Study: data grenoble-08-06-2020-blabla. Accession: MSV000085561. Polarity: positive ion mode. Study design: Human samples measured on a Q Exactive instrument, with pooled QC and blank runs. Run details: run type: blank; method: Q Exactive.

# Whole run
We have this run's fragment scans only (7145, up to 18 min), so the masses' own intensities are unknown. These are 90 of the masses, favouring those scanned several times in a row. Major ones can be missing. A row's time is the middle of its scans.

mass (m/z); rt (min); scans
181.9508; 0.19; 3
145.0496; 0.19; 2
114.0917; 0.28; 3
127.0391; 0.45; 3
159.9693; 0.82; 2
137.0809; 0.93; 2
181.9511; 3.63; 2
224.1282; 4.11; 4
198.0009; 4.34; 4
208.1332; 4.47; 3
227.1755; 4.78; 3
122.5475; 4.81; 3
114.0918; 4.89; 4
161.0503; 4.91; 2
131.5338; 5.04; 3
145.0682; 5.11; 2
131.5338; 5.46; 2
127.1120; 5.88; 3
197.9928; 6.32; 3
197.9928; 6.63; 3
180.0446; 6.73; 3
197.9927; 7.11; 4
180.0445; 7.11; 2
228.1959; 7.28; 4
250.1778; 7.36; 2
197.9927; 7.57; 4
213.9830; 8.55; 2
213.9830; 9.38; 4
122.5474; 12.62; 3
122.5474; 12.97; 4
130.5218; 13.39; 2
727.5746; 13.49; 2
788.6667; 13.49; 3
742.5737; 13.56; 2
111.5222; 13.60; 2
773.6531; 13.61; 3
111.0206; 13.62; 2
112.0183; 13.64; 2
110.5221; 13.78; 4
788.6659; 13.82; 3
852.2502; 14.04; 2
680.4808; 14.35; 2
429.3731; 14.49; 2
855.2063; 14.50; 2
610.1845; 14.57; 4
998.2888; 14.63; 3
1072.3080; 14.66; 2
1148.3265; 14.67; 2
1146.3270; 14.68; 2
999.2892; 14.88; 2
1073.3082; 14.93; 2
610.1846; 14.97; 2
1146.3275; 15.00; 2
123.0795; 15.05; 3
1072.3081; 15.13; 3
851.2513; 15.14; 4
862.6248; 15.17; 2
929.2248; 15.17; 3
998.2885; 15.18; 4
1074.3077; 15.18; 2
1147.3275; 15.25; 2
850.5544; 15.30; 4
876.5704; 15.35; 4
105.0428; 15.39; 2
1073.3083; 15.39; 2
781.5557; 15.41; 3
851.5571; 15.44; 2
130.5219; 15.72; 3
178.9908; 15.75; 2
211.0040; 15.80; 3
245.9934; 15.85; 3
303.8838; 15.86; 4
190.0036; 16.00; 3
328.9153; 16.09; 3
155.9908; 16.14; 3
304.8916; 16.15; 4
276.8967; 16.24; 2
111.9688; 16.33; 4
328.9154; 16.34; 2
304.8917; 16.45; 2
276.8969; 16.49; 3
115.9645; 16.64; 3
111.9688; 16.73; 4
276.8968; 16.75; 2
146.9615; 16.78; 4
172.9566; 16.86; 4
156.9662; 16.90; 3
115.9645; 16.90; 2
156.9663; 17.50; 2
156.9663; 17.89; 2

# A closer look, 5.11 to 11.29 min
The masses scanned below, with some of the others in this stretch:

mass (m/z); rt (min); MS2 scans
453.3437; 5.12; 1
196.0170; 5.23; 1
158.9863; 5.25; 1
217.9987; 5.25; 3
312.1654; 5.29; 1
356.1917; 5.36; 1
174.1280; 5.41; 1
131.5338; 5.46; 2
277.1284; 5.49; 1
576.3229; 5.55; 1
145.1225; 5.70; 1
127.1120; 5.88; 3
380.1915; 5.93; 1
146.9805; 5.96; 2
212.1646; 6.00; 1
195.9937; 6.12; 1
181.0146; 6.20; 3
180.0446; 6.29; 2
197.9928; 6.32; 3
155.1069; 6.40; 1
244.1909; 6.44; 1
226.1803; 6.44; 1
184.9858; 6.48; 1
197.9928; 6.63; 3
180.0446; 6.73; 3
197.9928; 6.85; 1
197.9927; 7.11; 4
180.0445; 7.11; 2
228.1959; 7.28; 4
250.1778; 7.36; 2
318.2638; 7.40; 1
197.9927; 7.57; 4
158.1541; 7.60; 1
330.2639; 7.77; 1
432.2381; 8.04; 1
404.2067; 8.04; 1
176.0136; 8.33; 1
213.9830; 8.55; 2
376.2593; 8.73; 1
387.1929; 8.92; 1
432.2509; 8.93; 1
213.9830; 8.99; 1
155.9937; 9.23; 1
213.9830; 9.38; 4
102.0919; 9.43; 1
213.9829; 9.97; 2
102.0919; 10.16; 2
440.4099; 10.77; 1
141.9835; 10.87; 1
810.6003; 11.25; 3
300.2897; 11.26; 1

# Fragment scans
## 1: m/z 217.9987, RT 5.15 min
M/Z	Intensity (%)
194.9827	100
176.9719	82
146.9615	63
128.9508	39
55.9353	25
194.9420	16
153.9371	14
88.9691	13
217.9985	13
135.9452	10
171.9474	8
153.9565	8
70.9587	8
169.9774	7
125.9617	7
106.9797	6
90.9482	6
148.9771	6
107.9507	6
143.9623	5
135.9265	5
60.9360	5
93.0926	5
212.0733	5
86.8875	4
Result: Reads as inorganic or metal-containing ion. Confidence 0.80.

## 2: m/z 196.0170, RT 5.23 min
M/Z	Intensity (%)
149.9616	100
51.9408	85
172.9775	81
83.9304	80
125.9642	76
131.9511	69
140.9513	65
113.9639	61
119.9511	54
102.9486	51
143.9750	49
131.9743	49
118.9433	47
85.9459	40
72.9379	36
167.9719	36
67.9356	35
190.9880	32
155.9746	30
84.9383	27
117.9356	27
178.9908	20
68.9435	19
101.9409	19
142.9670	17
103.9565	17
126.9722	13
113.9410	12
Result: Reads as inorganic or metal-containing ion. Confidence 0.80.

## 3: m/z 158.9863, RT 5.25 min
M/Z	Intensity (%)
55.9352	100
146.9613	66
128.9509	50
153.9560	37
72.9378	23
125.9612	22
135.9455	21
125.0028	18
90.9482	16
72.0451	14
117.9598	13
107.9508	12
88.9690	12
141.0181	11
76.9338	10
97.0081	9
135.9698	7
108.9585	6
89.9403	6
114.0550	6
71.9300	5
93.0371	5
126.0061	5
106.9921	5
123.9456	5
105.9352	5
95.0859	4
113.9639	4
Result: Reads as inorganic or metal-containing ion. Confidence 0.80.

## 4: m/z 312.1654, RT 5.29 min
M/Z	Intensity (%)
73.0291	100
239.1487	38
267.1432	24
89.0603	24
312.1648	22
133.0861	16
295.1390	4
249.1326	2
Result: C12H26NO8+; most likely C12H22O8 as [M+NH4]+. No structure assigned. Confidence 0.74. Likely class: Carboxylic acids and derivatives.
Ranked candidates for C12H22O8 [M+NH4]+:
- O=COCCOCCOCCOCCOCCOC=O (in silico), p=0.18
- not listed, p=0.82
Annotated peaks:
- m/z 312.1648 C12H26NO8+ precursor
- m/z 295.1390 C12H23O8+ loss of NH3
- m/z 133.0861 C6H13O3+
- m/z 89.0603 C4H9O2+
- m/z 73.0291 C3H5O2+

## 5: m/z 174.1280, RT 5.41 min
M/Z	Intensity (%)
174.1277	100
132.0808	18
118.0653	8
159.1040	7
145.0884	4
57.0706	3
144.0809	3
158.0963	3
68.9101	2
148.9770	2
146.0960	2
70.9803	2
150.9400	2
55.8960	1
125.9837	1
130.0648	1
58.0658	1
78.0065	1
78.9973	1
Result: Tentatively 2,2,4-Trimethyl-1,2-dihydroquinoline, CC1=CC(C)(C)Nc2ccccc21 (C12H15N, [M+H]+). Confidence 0.51. Likely class: Quinolines and derivatives.
Ranked candidates for C12H15N [M+H]+:
- 2,2,4-Trimethyl-1,2-dihydroquinoline, CC1=CC(C)(C)Nc2ccccc21, p=0.51
- not listed, p=0.49
Annotated peaks:
- m/z 174.1277 C12H16N+ precursor
- m/z 159.1040 C11H13N+•
- m/z 158.0963 C11H12N+ loss of CH4
- m/z 145.0884 C10H11N+•
- m/z 144.0809 C10H10N+ loss of C2H6
- m/z 132.0808 C9H10N+ loss of C3H6
- m/z 130.0648 C9H8N+ loss of C3H8
- m/z 118.0653 C8H8N+ loss of C4H8
- m/z 58.0658 C3H8N+
- m/z 57.0706 C4H9+

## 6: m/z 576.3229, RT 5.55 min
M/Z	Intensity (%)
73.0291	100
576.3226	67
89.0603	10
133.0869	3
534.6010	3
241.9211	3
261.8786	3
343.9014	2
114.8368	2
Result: C24H50NO14+; most likely C24H46O14 as [M+NH4]+. No structure assigned. Confidence 0.75. Likely class: Carboxylic acids and derivatives.
Ranked candidates for C24H46O14 [M+NH4]+:
- O=COCCOCCOCCOCCOCCOCCOCCOCCOCCOCCOCCOC=O (in silico), p=0.14
- O=C(O)CCOCCOCCOCCOCCOCCOCCOCCOCCOCCOCCC(=O)O, p=0.12
- not listed, p=0.74
Annotated peaks:
- m/z 576.3226 C24H50NO14+ precursor
- m/z 89.0603 C4H9O2+
- m/z 73.0291 C3H5O2+

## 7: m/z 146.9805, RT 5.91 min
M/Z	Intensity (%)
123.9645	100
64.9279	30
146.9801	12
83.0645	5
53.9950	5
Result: Reads as inorganic or metal-containing ion. Confidence 0.65.

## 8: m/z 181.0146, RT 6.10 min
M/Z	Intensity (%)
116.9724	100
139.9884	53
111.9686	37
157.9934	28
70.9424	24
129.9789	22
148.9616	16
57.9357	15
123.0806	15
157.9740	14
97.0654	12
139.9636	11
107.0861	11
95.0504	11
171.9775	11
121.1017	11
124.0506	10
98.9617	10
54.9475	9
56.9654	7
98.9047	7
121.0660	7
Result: Reads as inorganic or metal-containing ion. Confidence 0.80.

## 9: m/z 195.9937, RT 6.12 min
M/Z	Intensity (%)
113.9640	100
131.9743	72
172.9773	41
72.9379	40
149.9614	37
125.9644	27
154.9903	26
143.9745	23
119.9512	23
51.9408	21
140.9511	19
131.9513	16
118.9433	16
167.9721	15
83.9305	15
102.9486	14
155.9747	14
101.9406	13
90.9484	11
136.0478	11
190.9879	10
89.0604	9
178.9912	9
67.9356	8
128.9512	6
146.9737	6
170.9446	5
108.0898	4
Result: Reads as inorganic or metal-containing ion. Confidence 0.80.

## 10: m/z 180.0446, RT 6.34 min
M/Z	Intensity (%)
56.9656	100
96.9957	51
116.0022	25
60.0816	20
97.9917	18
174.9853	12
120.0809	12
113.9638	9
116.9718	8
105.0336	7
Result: Not annotated.

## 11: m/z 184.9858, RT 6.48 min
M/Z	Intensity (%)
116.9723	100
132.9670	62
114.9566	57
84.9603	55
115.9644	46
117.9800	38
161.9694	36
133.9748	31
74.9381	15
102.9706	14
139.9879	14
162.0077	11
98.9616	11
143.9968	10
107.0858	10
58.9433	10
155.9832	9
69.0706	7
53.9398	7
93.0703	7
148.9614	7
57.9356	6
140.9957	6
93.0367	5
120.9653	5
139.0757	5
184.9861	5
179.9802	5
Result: Reads as inorganic or metal-containing ion. Confidence 0.80.

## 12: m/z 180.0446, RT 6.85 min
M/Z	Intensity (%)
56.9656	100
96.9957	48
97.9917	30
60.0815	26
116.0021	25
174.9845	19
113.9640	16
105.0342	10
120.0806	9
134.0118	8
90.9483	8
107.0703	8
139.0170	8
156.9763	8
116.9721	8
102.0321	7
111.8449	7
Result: No confident match or formula.

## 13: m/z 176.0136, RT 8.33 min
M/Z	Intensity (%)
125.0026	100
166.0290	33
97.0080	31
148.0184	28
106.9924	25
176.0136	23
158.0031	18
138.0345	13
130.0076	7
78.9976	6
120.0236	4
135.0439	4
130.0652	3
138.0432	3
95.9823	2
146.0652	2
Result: Mass differences fit H2O to 158.0031, CO to 148.0184.

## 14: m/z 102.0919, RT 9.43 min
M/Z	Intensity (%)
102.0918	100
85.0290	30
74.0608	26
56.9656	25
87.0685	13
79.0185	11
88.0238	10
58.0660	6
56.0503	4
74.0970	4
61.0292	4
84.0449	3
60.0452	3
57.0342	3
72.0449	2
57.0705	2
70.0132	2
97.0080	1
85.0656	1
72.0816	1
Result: Best ion formula, uncertain: C5H12NO+.

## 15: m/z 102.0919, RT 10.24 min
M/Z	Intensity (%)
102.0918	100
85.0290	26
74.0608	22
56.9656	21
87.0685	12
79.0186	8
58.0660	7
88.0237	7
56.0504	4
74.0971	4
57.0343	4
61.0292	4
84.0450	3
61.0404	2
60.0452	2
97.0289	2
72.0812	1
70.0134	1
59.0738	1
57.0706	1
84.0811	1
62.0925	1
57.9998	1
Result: Best ion formula, uncertain: C5H12NO+.

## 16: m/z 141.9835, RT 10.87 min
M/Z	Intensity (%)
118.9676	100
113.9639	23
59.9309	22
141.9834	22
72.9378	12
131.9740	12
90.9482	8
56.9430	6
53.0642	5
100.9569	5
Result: Reads as inorganic or metal-containing ion. Confidence 0.80.

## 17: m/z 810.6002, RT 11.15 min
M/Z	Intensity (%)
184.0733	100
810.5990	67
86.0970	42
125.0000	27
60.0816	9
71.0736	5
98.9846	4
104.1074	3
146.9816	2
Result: Not annotated.

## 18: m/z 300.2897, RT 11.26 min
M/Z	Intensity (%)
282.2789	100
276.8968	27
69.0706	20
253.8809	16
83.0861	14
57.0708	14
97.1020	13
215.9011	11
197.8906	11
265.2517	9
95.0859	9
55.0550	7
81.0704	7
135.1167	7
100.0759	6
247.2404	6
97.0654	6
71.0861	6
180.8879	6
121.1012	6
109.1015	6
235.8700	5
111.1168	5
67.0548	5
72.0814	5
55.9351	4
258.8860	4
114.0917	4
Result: The ion is C18H38NO2+.

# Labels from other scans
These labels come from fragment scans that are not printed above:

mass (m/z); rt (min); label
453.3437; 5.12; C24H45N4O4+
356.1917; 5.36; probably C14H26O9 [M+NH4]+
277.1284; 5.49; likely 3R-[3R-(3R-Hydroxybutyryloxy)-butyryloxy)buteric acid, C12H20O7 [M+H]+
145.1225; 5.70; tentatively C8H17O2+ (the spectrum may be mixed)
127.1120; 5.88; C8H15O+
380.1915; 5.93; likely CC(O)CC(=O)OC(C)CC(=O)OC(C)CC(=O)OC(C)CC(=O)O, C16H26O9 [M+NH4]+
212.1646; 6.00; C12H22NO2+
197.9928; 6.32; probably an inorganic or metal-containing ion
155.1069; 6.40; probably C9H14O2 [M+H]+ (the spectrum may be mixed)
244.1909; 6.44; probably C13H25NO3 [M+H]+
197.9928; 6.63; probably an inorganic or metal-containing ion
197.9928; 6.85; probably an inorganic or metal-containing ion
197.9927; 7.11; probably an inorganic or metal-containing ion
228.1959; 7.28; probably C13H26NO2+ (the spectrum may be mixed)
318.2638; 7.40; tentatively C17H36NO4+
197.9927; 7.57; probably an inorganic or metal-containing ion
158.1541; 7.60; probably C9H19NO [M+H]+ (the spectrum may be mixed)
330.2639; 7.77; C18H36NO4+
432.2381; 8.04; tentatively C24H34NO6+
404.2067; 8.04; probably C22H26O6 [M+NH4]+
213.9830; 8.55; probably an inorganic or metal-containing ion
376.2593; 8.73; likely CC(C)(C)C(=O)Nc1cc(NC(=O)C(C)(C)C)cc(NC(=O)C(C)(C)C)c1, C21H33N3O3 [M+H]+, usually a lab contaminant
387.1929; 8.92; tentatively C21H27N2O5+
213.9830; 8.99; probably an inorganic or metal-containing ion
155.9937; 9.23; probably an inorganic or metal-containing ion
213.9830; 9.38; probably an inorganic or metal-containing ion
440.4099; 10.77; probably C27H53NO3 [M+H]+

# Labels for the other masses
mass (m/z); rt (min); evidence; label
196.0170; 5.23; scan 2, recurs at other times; probably an inorganic or metal-containing ion (perhaps background, or a peak's tail)
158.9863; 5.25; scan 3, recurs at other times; probably an inorganic or metal-containing ion (perhaps background, or a peak's tail)
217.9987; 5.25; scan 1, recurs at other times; probably an inorganic or metal-containing ion (perhaps background, or a peak's tail)
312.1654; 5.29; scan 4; probably C12H22O8 [M+NH4]+
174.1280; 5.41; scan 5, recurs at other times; tentatively 2,2,4-Trimethyl-1,2-dihydroquinoline, C12H15N [M+H]+, usually a lab contaminant (perhaps background, or a peak's tail)
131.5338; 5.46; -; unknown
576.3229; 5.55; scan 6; probably C24H46O14 [M+NH4]+
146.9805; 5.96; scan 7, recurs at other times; probably an inorganic or metal-containing ion (perhaps background, or a peak's tail)
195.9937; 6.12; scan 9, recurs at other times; probably an inorganic or metal-containing ion (perhaps background, or a peak's tail)
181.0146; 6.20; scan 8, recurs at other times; probably an inorganic or metal-containing ion (perhaps background, or a peak's tail)
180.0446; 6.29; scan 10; unknown
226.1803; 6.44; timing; probably [M+H-H2O]+ of the molecule that gives 244.1909 (C13H25NO3)
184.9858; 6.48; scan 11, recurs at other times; probably an inorganic or metal-containing ion (perhaps background, or a peak's tail)
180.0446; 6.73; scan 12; unknown
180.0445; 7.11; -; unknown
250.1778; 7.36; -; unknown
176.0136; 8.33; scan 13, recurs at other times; unknown (perhaps background, or a peak's tail)
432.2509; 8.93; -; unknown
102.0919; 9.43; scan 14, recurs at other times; tentatively C5H12NO+ (perhaps background, or a peak's tail)
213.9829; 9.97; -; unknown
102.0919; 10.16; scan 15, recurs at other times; tentatively C5H12NO+ (perhaps background, or a peak's tail)
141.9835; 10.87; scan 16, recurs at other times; probably an inorganic or metal-containing ion (perhaps background, or a peak's tail)
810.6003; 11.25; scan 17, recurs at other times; unknown (perhaps background, or a peak's tail)
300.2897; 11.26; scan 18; probably C18H38NO2+

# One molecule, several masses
- At 6.44 min, 2 masses probably come from one molecule, C13H25NO3: 244.1909 [M+H]+ and 226.1803 [M+H-H2O]+.